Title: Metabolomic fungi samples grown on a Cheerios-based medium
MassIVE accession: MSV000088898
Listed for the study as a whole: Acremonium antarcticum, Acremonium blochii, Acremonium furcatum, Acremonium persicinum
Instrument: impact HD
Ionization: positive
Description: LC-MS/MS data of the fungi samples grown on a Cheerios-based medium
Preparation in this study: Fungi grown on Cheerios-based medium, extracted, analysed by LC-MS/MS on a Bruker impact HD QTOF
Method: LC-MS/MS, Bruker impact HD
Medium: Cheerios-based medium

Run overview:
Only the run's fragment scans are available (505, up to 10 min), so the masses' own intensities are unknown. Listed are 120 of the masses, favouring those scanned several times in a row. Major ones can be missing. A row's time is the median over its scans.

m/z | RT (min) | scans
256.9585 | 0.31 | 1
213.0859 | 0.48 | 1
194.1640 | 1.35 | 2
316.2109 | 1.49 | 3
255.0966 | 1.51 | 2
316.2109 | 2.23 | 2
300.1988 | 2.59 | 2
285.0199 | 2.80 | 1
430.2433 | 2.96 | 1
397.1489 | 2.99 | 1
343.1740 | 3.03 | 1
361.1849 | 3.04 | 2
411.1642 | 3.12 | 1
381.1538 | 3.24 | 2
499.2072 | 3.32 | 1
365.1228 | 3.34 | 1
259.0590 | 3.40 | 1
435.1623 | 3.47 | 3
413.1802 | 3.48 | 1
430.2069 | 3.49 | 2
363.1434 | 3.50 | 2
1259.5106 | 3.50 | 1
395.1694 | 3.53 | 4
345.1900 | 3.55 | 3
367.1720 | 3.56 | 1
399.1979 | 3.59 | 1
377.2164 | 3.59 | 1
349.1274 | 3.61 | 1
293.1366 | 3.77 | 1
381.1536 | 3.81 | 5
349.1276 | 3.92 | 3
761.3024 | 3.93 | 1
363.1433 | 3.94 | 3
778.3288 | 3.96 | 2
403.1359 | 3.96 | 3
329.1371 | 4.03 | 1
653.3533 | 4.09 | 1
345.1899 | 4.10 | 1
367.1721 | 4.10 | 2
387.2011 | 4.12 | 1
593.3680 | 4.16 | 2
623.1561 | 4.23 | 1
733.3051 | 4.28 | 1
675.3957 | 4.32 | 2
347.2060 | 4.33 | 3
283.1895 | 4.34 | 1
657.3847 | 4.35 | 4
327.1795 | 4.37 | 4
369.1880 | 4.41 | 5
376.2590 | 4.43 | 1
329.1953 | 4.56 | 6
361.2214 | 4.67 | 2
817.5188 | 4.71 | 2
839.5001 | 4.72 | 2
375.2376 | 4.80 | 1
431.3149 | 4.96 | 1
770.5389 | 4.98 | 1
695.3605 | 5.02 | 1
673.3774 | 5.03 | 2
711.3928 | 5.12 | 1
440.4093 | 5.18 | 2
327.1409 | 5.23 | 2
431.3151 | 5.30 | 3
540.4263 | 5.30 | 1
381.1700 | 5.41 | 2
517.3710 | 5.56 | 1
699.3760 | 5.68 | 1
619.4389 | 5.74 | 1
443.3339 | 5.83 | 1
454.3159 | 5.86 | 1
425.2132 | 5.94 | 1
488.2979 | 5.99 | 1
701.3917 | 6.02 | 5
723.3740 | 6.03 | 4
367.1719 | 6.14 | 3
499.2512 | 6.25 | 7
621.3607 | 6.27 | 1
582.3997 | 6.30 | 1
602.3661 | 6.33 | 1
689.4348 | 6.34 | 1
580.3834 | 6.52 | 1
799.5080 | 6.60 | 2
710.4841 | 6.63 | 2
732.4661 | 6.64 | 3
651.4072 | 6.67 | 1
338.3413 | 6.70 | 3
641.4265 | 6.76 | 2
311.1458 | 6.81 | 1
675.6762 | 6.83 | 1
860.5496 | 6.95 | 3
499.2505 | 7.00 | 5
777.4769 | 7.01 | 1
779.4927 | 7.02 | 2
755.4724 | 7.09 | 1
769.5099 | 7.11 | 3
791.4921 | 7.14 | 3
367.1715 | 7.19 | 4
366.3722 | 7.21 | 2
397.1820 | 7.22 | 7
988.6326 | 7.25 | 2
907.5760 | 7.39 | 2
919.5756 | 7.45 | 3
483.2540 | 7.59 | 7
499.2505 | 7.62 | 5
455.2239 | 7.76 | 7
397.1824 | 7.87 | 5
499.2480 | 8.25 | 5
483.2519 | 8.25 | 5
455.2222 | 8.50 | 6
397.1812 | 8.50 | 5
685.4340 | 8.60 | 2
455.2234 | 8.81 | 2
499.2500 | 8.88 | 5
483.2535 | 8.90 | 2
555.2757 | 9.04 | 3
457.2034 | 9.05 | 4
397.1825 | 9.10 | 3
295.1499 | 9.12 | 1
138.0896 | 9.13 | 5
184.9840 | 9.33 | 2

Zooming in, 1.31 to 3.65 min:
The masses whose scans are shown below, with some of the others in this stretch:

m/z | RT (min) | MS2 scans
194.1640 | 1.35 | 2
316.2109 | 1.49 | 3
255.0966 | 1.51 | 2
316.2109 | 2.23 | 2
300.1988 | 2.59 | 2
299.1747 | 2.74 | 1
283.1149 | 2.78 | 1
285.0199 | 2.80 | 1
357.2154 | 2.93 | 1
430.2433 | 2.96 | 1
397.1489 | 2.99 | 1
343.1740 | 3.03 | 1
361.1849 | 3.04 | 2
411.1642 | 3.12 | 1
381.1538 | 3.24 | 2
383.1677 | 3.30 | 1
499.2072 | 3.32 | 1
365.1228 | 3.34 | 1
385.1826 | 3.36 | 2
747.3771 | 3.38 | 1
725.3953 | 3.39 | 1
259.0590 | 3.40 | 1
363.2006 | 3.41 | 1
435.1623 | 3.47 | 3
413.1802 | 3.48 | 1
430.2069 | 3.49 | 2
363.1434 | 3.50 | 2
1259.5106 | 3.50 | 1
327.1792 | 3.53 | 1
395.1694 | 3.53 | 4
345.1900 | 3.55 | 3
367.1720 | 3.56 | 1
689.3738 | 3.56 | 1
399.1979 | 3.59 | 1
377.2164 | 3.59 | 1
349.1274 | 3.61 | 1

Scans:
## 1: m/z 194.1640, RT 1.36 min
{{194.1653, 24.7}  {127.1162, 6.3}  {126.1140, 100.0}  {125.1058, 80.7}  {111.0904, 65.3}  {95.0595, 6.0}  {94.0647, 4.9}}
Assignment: Ion formula C11H20N3+; adduct and structure open. Confidence 0.99.
Peak assignments: 194.1653 = C11H20N3+ (precursor); 125.1058 = C7H13N2+; 111.0904 = C6H11N2+; 95.0595 = C5H7N2+; 94.0647 = C6H8N+

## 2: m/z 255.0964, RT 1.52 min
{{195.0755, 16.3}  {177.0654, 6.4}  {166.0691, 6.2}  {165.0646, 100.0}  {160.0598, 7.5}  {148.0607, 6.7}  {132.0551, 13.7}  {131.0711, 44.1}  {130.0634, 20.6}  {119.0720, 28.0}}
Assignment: Ion formula C11H15N2O5+; adduct and structure open. Confidence 1.00. Class: Benzene and substituted derivatives.
Peak assignments: 195.0755 = C9H11N2O3+; 177.0654 = C9H9N2O2+; 165.0646 = C8H9N2O2+; 160.0598 = C6H10NO4+; 148.0607 = C5H10NO4+; 131.0711 = C6H11O3+

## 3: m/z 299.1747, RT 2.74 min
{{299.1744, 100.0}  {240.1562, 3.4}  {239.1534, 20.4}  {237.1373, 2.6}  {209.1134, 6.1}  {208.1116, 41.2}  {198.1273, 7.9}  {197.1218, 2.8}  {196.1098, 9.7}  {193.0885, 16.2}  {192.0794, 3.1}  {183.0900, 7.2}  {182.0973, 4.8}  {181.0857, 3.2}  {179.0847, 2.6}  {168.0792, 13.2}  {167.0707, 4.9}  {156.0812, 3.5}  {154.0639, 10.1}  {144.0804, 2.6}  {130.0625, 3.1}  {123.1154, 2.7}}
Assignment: Level 3: C18H22N2O2 | [M+H]+ | Roquefortine A or isomer | CC(=O)OC1C(C)CN(C)C2Cc3c[nH]c4cccc(c34)C12.
Peak assignments: 299.1744 = C18H23N2O2+ (precursor); 239.1534 = C16H19N2+; 237.1373 = C16H17N2+; 208.1116 = C15H14N+; 198.1273 = C14H16N+; 183.0900 = C12H11N2+; 182.0973 = C13H12N+; 179.0847 = C14H11+; 168.0792 = C12H10N+; 156.0812 = C11H10N+; 154.0639 = C11H8N+; 144.0804 = C10H10N+

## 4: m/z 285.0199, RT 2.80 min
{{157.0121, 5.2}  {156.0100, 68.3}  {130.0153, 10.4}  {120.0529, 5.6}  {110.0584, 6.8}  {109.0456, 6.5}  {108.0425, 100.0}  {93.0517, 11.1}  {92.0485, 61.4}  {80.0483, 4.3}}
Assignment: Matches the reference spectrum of Sulfachloropyridazine. Formula C10H9ClN4O2S, ion [M+H]+, structure Nc1ccc(S(=O)(=O)Nc2ccc(Cl)nn2)cc1. Compound class: Benzenoids / Benzene and substituted derivatives.
Peak assignments: 156.0100 = C6H6NO2S+ from *S(=O)(=O)c1ccc(N)cc1; 130.0153 = C4H5ClN3+ from *Nc1ccc(Cl)nn1; 92.0485 = C6H6N+ from *c1ccc(N)cc1; 80.0483 = C5H6N+

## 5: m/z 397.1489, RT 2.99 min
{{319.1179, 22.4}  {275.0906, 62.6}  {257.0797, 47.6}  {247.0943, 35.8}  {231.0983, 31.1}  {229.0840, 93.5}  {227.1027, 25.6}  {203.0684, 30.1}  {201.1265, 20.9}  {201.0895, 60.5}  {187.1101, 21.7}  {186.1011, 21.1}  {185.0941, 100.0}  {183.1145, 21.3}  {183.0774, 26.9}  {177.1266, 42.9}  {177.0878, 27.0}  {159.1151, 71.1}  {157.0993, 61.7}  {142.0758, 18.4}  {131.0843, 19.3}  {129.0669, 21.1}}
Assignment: Best ion formula, uncertain: C19H25O9+. Confidence 0.88.
Peak assignments: 319.1179 = C17H19O6+; 275.0906 = C15H15O5+; 247.0943 = C14H15O4+; 229.0840 = C14H13O3+; 203.0684 = C12H11O3+; 201.1265 = C14H17O+; 201.0895 = C13H13O2+; 187.1101 = C13H15O+; 185.0941 = C13H13O+; 177.1266 = C12H17O+; 159.1151 = C12H15+; 131.0843 = C10H11+

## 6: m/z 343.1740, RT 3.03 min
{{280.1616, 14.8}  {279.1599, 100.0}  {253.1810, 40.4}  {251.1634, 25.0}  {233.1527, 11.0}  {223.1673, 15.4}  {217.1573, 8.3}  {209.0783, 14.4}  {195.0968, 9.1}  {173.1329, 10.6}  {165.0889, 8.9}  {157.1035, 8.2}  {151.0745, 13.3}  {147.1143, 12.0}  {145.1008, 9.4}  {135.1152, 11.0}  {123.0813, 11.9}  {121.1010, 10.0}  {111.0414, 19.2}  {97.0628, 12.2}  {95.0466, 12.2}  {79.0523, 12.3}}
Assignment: Fragments with one fitting formula: 173.1329 C13H17+, 145.1008 C11H13+, 123.0813 C8H11O+, 121.1010 C9H13+.

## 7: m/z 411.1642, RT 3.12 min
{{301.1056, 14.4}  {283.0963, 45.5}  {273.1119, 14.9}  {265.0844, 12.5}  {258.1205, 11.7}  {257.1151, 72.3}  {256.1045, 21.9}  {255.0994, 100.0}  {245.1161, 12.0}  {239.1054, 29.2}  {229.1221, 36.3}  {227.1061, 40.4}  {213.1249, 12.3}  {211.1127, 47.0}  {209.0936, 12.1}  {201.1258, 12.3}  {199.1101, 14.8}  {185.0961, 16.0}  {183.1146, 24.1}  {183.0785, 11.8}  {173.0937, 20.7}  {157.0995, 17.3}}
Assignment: Best ion formula, uncertain: C20H27O9+. Confidence 0.85.
Peak assignments: 301.1056 = C17H17O5+; 283.0963 = C17H15O4+; 273.1119 = C16H17O4+; 265.0844 = C17H13O3+; 257.1151 = C16H17O3+; 245.1161 = C15H17O3+; 229.1221 = C15H17O2+; 227.1061 = C15H15O2+; 211.1127 = C15H15O+; 201.1258 = C14H17O+; 199.1101 = C14H15O+; 185.0961 = C13H13O+; 183.0785 = C13H11O+; 157.0995 = C12H13+

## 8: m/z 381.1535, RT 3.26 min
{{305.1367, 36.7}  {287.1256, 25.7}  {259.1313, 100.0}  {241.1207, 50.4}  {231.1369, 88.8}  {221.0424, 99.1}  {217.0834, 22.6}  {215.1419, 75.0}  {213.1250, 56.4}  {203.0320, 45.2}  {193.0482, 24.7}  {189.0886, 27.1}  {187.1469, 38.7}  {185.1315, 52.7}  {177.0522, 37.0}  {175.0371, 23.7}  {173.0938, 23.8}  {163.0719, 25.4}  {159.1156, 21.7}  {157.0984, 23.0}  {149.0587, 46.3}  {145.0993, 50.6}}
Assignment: C19H25O8+; most likely C19H24O8 as [M+H]+. No structure assigned. Confidence 0.82.
Peak assignments: 305.1367 = C17H21O5+; 287.1256 = C17H19O4+; 259.1313 = C16H19O3+; 241.1207 = C16H17O2+; 231.1369 = C15H19O2+; 221.0424 = C11H9O5+; 215.1419 = C15H19O+; 203.0320 = C11H7O4+; 193.0482 = C10H9O4+; 187.1469 = C14H19+; 185.1315 = C14H17+; 175.0371 = C10H7O3+; 159.1156 = C12H15+; 149.0587 = C9H9O2+

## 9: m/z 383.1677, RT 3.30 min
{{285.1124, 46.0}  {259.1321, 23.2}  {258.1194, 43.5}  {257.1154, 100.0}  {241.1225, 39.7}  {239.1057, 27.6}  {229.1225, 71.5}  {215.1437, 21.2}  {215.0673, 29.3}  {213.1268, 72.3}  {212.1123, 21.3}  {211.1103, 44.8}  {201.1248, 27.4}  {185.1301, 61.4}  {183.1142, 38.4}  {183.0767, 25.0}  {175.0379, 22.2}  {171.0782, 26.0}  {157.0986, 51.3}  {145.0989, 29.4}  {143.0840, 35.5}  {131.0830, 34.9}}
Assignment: Formula candidates: C17H28NaO8+ 0.15.

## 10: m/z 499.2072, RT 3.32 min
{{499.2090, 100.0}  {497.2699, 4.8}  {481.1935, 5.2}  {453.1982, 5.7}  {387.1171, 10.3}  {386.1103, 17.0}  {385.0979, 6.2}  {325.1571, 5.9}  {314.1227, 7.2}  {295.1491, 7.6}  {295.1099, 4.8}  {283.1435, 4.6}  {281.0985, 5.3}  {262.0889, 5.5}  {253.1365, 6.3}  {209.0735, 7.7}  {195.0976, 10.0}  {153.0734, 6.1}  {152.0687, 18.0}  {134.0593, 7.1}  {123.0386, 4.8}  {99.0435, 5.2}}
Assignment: Neutral losses: H2O to 481.1935, CH2O2 to 453.1982.

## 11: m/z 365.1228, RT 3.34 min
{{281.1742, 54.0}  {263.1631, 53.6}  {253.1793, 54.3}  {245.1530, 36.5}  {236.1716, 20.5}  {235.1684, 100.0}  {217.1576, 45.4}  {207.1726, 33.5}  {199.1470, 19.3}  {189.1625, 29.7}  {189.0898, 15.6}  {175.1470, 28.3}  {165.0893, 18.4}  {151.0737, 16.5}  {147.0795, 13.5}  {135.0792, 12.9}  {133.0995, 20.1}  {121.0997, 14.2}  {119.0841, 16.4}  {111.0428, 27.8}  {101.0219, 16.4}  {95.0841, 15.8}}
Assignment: Neutral losses: C6H8O6 to 189.0898.

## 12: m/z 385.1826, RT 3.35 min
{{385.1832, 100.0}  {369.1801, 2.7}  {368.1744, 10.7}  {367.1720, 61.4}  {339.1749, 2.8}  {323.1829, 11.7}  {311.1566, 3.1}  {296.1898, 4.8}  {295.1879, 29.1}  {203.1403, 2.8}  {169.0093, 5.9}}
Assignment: C17H30NaO8+; most likely C17H30O8 as [M+Na]+. No structure assigned. Confidence 0.90.
Peak assignments: 385.1832 = C17H30NaO8+ (precursor); 367.1720 = C17H28NaO7+; 339.1749 = C16H28NaO6+; 323.1829 = C16H28NaO5+; 203.1403 = C12H20NaO+; 169.0093 = C5H6NaO5+

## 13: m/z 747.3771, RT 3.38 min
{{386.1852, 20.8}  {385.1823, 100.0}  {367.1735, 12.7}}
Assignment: Best ion formula, uncertain: C34H60NaO16+. Another ion of the same compound would help confirm this. Confidence 0.79.

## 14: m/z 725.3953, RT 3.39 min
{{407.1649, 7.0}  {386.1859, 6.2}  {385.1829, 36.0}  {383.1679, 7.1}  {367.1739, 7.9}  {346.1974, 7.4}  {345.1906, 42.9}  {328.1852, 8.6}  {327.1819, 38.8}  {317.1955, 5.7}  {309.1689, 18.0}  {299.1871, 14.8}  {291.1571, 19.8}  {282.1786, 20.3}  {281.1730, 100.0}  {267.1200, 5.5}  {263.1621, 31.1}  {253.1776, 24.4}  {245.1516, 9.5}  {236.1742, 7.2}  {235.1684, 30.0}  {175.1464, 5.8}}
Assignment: Best ion formula, uncertain: C34H61O16+. Confidence 0.81.
Peak assignments: 385.1829 = C19H29O8+; 383.1679 = C19H27O8+; 367.1739 = C19H27O7+; 345.1906 = C17H29O7+; 327.1819 = C17H27O6+; 317.1955 = C16H29O6+; 309.1689 = C17H25O5+; 291.1571 = C17H23O4+; 281.1730 = C16H25O4+; 267.1200 = C14H19O5+; 263.1621 = C16H23O3+; 253.1776 = C15H25O3+; 245.1516 = C16H21O2+; 235.1684 = C15H23O2+; 175.1464 = C13H19+

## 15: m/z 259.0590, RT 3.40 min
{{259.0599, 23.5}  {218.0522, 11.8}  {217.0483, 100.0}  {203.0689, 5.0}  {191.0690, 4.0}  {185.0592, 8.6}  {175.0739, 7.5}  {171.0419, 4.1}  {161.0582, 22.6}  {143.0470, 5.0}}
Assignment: C14H11O5+; most likely C14H10O5 as [M+H]+. No structure assigned. Confidence 0.99.
Peak assignments: 259.0599 = C14H11O5+ (precursor); 217.0483 = C12H9O4+; 203.0689 = C12H11O3+; 185.0592 = C12H9O2+; 175.0739 = C11H11O2+; 161.0582 = C10H9O2+

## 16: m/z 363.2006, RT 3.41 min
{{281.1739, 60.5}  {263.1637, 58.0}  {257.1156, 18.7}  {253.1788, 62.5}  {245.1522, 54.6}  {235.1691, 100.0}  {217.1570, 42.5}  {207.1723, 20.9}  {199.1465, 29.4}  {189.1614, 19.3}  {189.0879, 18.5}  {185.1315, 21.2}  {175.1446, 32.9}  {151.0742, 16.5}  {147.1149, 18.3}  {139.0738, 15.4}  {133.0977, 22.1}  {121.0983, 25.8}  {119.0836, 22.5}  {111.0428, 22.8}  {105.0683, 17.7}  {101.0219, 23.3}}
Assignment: C17H31O8+; most likely C17H30O8 as [M+H]+. No structure assigned. Another ion of the same compound would help confirm this. Confidence 0.89.
Peak assignments: 281.1739 = C16H25O4+; 263.1637 = C16H23O3+; 253.1788 = C15H25O3+; 245.1522 = C16H21O2+; 235.1691 = C15H23O2+; 217.1570 = C15H21O+; 207.1723 = C14H23O+; 199.1465 = C15H19+; 185.1315 = C14H17+; 151.0742 = C9H11O2+; 139.0738 = C8H11O2+; 111.0428 = C6H7O2+; 105.0683 = C8H9+; 101.0219 = C4H5O3+

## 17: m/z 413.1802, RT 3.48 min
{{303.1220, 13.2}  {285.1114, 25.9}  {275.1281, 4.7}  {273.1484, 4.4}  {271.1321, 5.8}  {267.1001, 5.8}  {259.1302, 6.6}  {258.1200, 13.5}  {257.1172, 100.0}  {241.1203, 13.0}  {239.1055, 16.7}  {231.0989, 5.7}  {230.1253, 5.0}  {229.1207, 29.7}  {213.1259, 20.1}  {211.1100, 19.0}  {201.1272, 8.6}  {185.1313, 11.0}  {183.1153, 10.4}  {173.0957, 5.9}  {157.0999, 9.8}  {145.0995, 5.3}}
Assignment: C20H29O9+; most likely C20H28O9 as [M+H]+. No structure assigned. Much of the strong signal is not assigned to this ion.

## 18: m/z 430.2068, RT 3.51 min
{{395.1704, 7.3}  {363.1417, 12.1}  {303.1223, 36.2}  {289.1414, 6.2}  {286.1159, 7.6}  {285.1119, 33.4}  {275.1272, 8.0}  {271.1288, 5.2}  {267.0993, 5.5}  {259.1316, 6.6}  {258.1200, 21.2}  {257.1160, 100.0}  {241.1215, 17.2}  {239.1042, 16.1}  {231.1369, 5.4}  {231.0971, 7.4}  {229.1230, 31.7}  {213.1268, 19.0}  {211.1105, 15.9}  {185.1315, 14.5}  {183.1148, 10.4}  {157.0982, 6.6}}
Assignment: Appears at about the same time as scan 17, and the two masses fit one molecule, C20H28O9, as [M+H]+ there and [M+NH4]+ here. That would make the ion C20H32NO9+.

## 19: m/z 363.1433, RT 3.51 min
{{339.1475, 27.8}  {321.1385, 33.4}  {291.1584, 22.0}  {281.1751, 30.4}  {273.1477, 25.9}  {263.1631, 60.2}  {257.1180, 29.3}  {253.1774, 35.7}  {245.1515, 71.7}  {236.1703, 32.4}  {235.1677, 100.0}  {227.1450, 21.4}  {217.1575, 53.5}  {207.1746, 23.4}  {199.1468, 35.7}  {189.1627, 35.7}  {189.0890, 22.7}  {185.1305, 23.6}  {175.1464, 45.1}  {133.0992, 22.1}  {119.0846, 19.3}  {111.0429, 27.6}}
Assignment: Best ion formula, uncertain: C19H23O7+. Confidence 0.66.
Peak assignments: 291.1584 = C17H23O4+; 273.1477 = C17H21O3+; 263.1631 = C16H23O3+; 257.1180 = C16H17O3+; 245.1515 = C16H21O2+; 217.1575 = C15H21O+; 199.1468 = C15H19+; 189.0890 = C12H13O2+; 185.1305 = C14H17+; 175.1464 = C13H19+; 119.0846 = C9H11+; 111.0429 = C6H7O2+

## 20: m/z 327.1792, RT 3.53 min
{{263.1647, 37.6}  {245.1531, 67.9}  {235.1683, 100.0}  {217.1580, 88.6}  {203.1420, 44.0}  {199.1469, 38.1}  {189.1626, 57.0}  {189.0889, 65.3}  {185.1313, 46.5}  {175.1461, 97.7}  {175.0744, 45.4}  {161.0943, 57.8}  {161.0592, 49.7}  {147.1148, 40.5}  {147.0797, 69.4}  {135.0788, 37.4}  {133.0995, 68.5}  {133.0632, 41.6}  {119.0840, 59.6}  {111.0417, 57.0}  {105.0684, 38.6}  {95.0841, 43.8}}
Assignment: C17H27O6+; most likely C17H26O6 as [M+H]+. No structure assigned. Confidence 0.83.
Chance of each structure for C17H26O6 [M+H]+: 2-(1-carboxyundec-10-enyl)-5-oxooxolane-2-carboxylic acid, C=CCCCCCCCCC(C(=O)O)C1(C(=O)O)CCC(=O)O1: 29%; CCCCCCC1C=CC(C(C)C(=O)O)C(C(=O)O)C1C(=O)O: 4%; CCCCCCC1C=CC(CCC(=O)O)C(C(=O)O)C1C(=O)O: 3%; other: 64%
Peak assignments: 263.1647 = C16H23O3+; 245.1531 = C16H21O2+; 235.1683 = C15H23O2+; 217.1580 = C15H21O+; 203.1420 = C14H19O+; 199.1469 = C15H19+; 189.1626 = C14H21+; 185.1313 = C14H17+; 175.0744 = C11H11O2+; 161.0592 = C10H9O2+; 147.0797 = C10H11O+; 135.0788 = C9H11O+; 133.0995 = C10H13+; 133.0632 = C9H9O+; 119.0840 = C9H11+; 105.0684 = C8H9+; 95.0841 = C7H11+

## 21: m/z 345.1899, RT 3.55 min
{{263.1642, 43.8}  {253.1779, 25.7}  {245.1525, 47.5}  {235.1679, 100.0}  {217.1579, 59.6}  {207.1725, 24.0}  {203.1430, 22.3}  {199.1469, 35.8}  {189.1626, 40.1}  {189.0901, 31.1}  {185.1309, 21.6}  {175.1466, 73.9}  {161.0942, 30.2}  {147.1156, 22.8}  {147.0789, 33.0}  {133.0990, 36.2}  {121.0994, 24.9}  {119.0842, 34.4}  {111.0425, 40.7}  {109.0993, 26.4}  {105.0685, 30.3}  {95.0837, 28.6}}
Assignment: C17H29O7+; most likely C17H28O7 as [M+H]+. No structure assigned. Confidence 0.98.
Chance of each structure for C17H28O7 [M+H]+: 3-hydroxytetradec-13-ene-1,3,4-tricarboxylic acid, C=CCCCCCCCCC(C(=O)O)C(O)(CCC(=O)O)C(=O)O: 10%; O=C1CCC(C(=O)O)(C(CCCCCCCCCCO)C(=O)O)O1: 6%; O=C(O)CCCCCCCCCCC(=O)CC(CC(=O)O)C(=O)O (in silico): 3%; other: 81%
Peak assignments: 263.1642 = C16H23O3+; 253.1779 = C15H25O3+; 245.1525 = C16H21O2+; 235.1679 = C15H23O2+; 217.1579 = C15H21O+; 207.1725 = C14H23O+; 203.1430 = C14H19O+; 199.1469 = C15H19+; 189.1626 = C14H21+; 189.0901 = C12H13O2+; 185.1309 = C14H17+; 175.1466 = C13H19+; 147.1156 = C11H15+; 147.0789 = C10H11O+; 119.0842 = C9H11+; 111.0425 = C6H7O2+; 105.0685 = C8H9+

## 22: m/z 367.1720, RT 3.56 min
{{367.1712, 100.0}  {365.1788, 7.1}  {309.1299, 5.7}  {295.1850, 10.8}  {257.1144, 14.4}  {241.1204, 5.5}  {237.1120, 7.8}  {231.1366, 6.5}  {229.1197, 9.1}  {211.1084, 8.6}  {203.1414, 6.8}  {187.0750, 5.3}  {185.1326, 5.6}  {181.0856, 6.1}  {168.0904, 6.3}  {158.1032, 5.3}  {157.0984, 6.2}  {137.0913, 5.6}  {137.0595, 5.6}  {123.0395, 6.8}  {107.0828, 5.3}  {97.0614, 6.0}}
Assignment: Elutes with scan 21, and the two masses fit one molecule, C17H28O7, as [M+H]+ there and [M+Na]+ here. The ion is then C17H28NaO7+.
Peak assignments: 367.1712 = C17H28NaO7+ (precursor); 309.1299 = C14H22NaO6+; 295.1850 = C15H28NaO4+; 229.1197 = C13H18NaO2+; 187.0750 = C12H11O2+; 185.1326 = C14H17+; 137.0595 = C8H9O2+; 97.0614 = C4H10NaO+

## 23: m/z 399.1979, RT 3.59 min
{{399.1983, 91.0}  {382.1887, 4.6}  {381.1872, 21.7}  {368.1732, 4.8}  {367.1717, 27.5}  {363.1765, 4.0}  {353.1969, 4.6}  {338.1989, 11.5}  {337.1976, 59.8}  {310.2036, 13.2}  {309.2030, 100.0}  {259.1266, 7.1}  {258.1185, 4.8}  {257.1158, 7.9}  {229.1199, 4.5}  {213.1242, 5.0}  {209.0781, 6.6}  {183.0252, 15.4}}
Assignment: C18H32NaO8+; most likely C18H32O8 as [M+Na]+. No structure assigned. Confidence 0.91.
Peak assignments: 399.1983 = C18H32NaO8+ (precursor); 381.1872 = C18H30NaO7+; 367.1717 = C17H28NaO7+; 337.1976 = C17H30NaO5+; 257.1158 = C16H17O3+; 229.1199 = C15H17O2+; 183.0252 = C6H8NaO5+

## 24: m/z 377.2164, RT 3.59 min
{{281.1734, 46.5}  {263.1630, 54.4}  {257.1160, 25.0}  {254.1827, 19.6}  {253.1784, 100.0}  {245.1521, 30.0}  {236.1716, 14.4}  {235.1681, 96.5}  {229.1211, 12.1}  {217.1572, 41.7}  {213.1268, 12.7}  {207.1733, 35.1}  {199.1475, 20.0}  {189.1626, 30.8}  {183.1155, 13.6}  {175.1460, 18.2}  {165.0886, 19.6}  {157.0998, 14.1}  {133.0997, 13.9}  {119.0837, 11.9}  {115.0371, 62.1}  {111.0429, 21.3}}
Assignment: Appears at about the same time as scan 23, and the two masses fit one molecule, C18H32O8, as [M+Na]+ there and [M+H]+ here. So this ion is probably C18H33O8+.
Peak assignments: 281.1734 = C16H25O4+; 263.1630 = C16H23O3+; 253.1784 = C15H25O3+; 245.1521 = C16H21O2+; 235.1681 = C15H23O2+; 229.1211 = C15H17O2+; 217.1572 = C15H21O+; 213.1268 = C15H17O+; 207.1733 = C14H23O+; 199.1475 = C15H19+; 189.1626 = C14H21+; 183.1155 = C14H15+; 157.0998 = C12H13+; 133.0997 = C10H13+; 111.0429 = C6H7O2+

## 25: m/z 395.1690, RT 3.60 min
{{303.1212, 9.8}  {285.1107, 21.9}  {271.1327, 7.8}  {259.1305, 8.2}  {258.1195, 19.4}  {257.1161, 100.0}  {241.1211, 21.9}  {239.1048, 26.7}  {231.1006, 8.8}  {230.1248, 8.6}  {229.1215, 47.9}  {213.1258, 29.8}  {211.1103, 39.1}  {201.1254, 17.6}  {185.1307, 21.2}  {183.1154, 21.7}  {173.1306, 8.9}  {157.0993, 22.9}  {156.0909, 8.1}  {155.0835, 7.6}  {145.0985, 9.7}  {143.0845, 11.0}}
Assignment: Elutes with scan 17, and the two masses fit one molecule, C20H28O9, as [M+H]+ there and [M+H-H2O]+ here. So this ion is probably C20H27O8+.
Chance of each structure for C20H26O8 [M+H]+: C=C1CC2OC(=O)C(C)C2C(CC(=O)O)(C(=O)OC)C1CCC(C)=CC(=O)O: 13%; pseudolaric acid B3, COC(=O)C1=CCC23CCC(C(C)(CCC(=O)O)OC2=O)C3(OC(C)=O)CC1: 11%; other: 76%
Peak assignments: 303.1212 = C17H19O5+; 285.1107 = C17H17O4+; 271.1327 = C17H19O3+; 259.1305 = C16H19O3+; 257.1161 = C16H17O3+; 241.1211 = C16H17O2+; 231.1006 = C14H15O3+; 229.1215 = C15H17O2+; 213.1258 = C15H17O+; 211.1103 = C15H15O+; 201.1254 = C14H17O+; 185.1307 = C14H17+; 183.1154 = C14H15+; 143.0845 = C11H11+

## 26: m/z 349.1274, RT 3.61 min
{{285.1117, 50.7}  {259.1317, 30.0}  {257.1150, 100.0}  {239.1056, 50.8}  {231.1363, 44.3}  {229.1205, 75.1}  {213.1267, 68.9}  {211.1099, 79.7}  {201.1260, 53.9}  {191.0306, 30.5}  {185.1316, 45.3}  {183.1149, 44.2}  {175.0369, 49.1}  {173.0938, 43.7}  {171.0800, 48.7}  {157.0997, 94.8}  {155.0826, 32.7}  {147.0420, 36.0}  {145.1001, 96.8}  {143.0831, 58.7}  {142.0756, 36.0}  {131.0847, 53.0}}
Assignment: C18H21O7+; most likely C18H20O7 as [M+H]+. No structure assigned. Confidence 0.94.
Peak assignments: 285.1117 = C17H17O4+; 259.1317 = C16H19O3+; 257.1150 = C16H17O3+; 239.1056 = C16H15O2+; 231.1363 = C15H19O2+; 229.1205 = C15H17O2+; 213.1267 = C15H17O+; 211.1099 = C15H15O+; 201.1260 = C14H17O+; 185.1316 = C14H17+; 183.1149 = C14H15+; 171.0800 = C12H11O+; 157.0997 = C12H13+; 145.1001 = C11H13+; 131.0847 = C10H11+

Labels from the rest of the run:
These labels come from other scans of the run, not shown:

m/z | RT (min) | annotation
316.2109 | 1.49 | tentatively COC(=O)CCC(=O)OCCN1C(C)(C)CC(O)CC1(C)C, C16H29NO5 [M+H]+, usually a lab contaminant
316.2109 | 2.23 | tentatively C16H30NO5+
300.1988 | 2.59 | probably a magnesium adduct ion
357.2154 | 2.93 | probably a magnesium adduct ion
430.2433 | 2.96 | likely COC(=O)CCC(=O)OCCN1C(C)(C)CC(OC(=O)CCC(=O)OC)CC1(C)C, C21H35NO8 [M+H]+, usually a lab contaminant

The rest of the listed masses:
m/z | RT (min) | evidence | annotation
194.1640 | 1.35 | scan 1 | C11H20N3+
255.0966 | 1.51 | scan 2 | C11H15N2O5+
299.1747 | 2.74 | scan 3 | tentatively Roquefortine A or an isomer, C18H22N2O2 [M+H]+
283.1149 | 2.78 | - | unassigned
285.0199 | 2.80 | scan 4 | putatively Sulfachloropyridazine, C10H9ClN4O2S [M+H]+, often an added standard
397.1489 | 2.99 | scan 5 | tentatively C19H25O9+
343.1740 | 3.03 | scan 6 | unassigned
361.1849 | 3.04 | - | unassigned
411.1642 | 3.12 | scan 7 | tentatively C20H27O9+
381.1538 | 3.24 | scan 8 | probably C19H24O8 [M+H]+
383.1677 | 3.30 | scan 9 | unassigned
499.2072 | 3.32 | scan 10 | unassigned
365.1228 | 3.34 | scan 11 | unassigned
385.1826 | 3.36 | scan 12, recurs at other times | probably C17H30O8 [M+Na]+ (perhaps background, or a peak's tail)
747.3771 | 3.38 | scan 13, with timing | probably [2M+Na]+ of the molecule that gives 363.2006 (C17H30O8)
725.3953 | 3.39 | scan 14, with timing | probably [2M+H]+ of the molecule that gives 363.2006 (C17H30O8)
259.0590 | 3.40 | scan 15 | probably C14H10O5 [M+H]+
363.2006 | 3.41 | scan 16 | probably C17H30O8 [M+H]+
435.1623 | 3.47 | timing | probably [M+Na]+ of the molecule that gives 413.1802 (C20H28O9)
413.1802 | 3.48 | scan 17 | probably C20H28O9 [M+H]+ (the spectrum may be mixed)
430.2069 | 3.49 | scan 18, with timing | probably [M+NH4]+ of the molecule that gives 413.1802 (C20H28O9)
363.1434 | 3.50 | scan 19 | tentatively C19H23O7+
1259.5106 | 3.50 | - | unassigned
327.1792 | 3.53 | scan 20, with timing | probably [M+H-H2O]+ of the molecule that gives 345.1900 (C17H28O7)
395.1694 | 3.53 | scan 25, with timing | probably [M+H-H2O]+ of the molecule that gives 413.1802 (C20H28O9)
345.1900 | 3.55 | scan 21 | probably C17H28O7 [M+H]+
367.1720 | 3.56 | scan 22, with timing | probably [M+Na]+ of the molecule that gives 345.1900 (C17H28O7)
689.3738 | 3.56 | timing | probably [2M+H]+ of the molecule that gives 345.1900 (C17H28O7)
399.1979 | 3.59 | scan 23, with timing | probably [M+Na]+ of the molecule that gives 377.2164 (C18H32O8)
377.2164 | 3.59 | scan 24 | probably C18H32O8 [M+H]+
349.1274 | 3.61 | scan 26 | probably C18H20O7 [M+H]+

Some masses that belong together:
- At 3.41 min, 3 masses probably come from one molecule, C17H30O8: 363.2006 [M+H]+, 725.3953 [2M+H]+ and 747.3771 [2M+Na]+.
- At 3.48 min, 4 masses probably come from one molecule, C20H28O9: 413.1802 [M+H]+, 435.1623 [M+Na]+, 430.2069 [M+NH4]+ and 395.1694 [M+H-H2O]+.
- At 3.55 min, 4 masses probably come from one molecule, C17H28O7: 345.1900 [M+H]+, 367.1720 [M+Na]+, 327.1792 [M+H-H2O]+ and 689.3738 [2M+H]+.
- At 3.59 min, 2 masses probably come from one molecule, C18H32O8: 377.2164 [M+H]+ and 399.1979 [M+Na]+.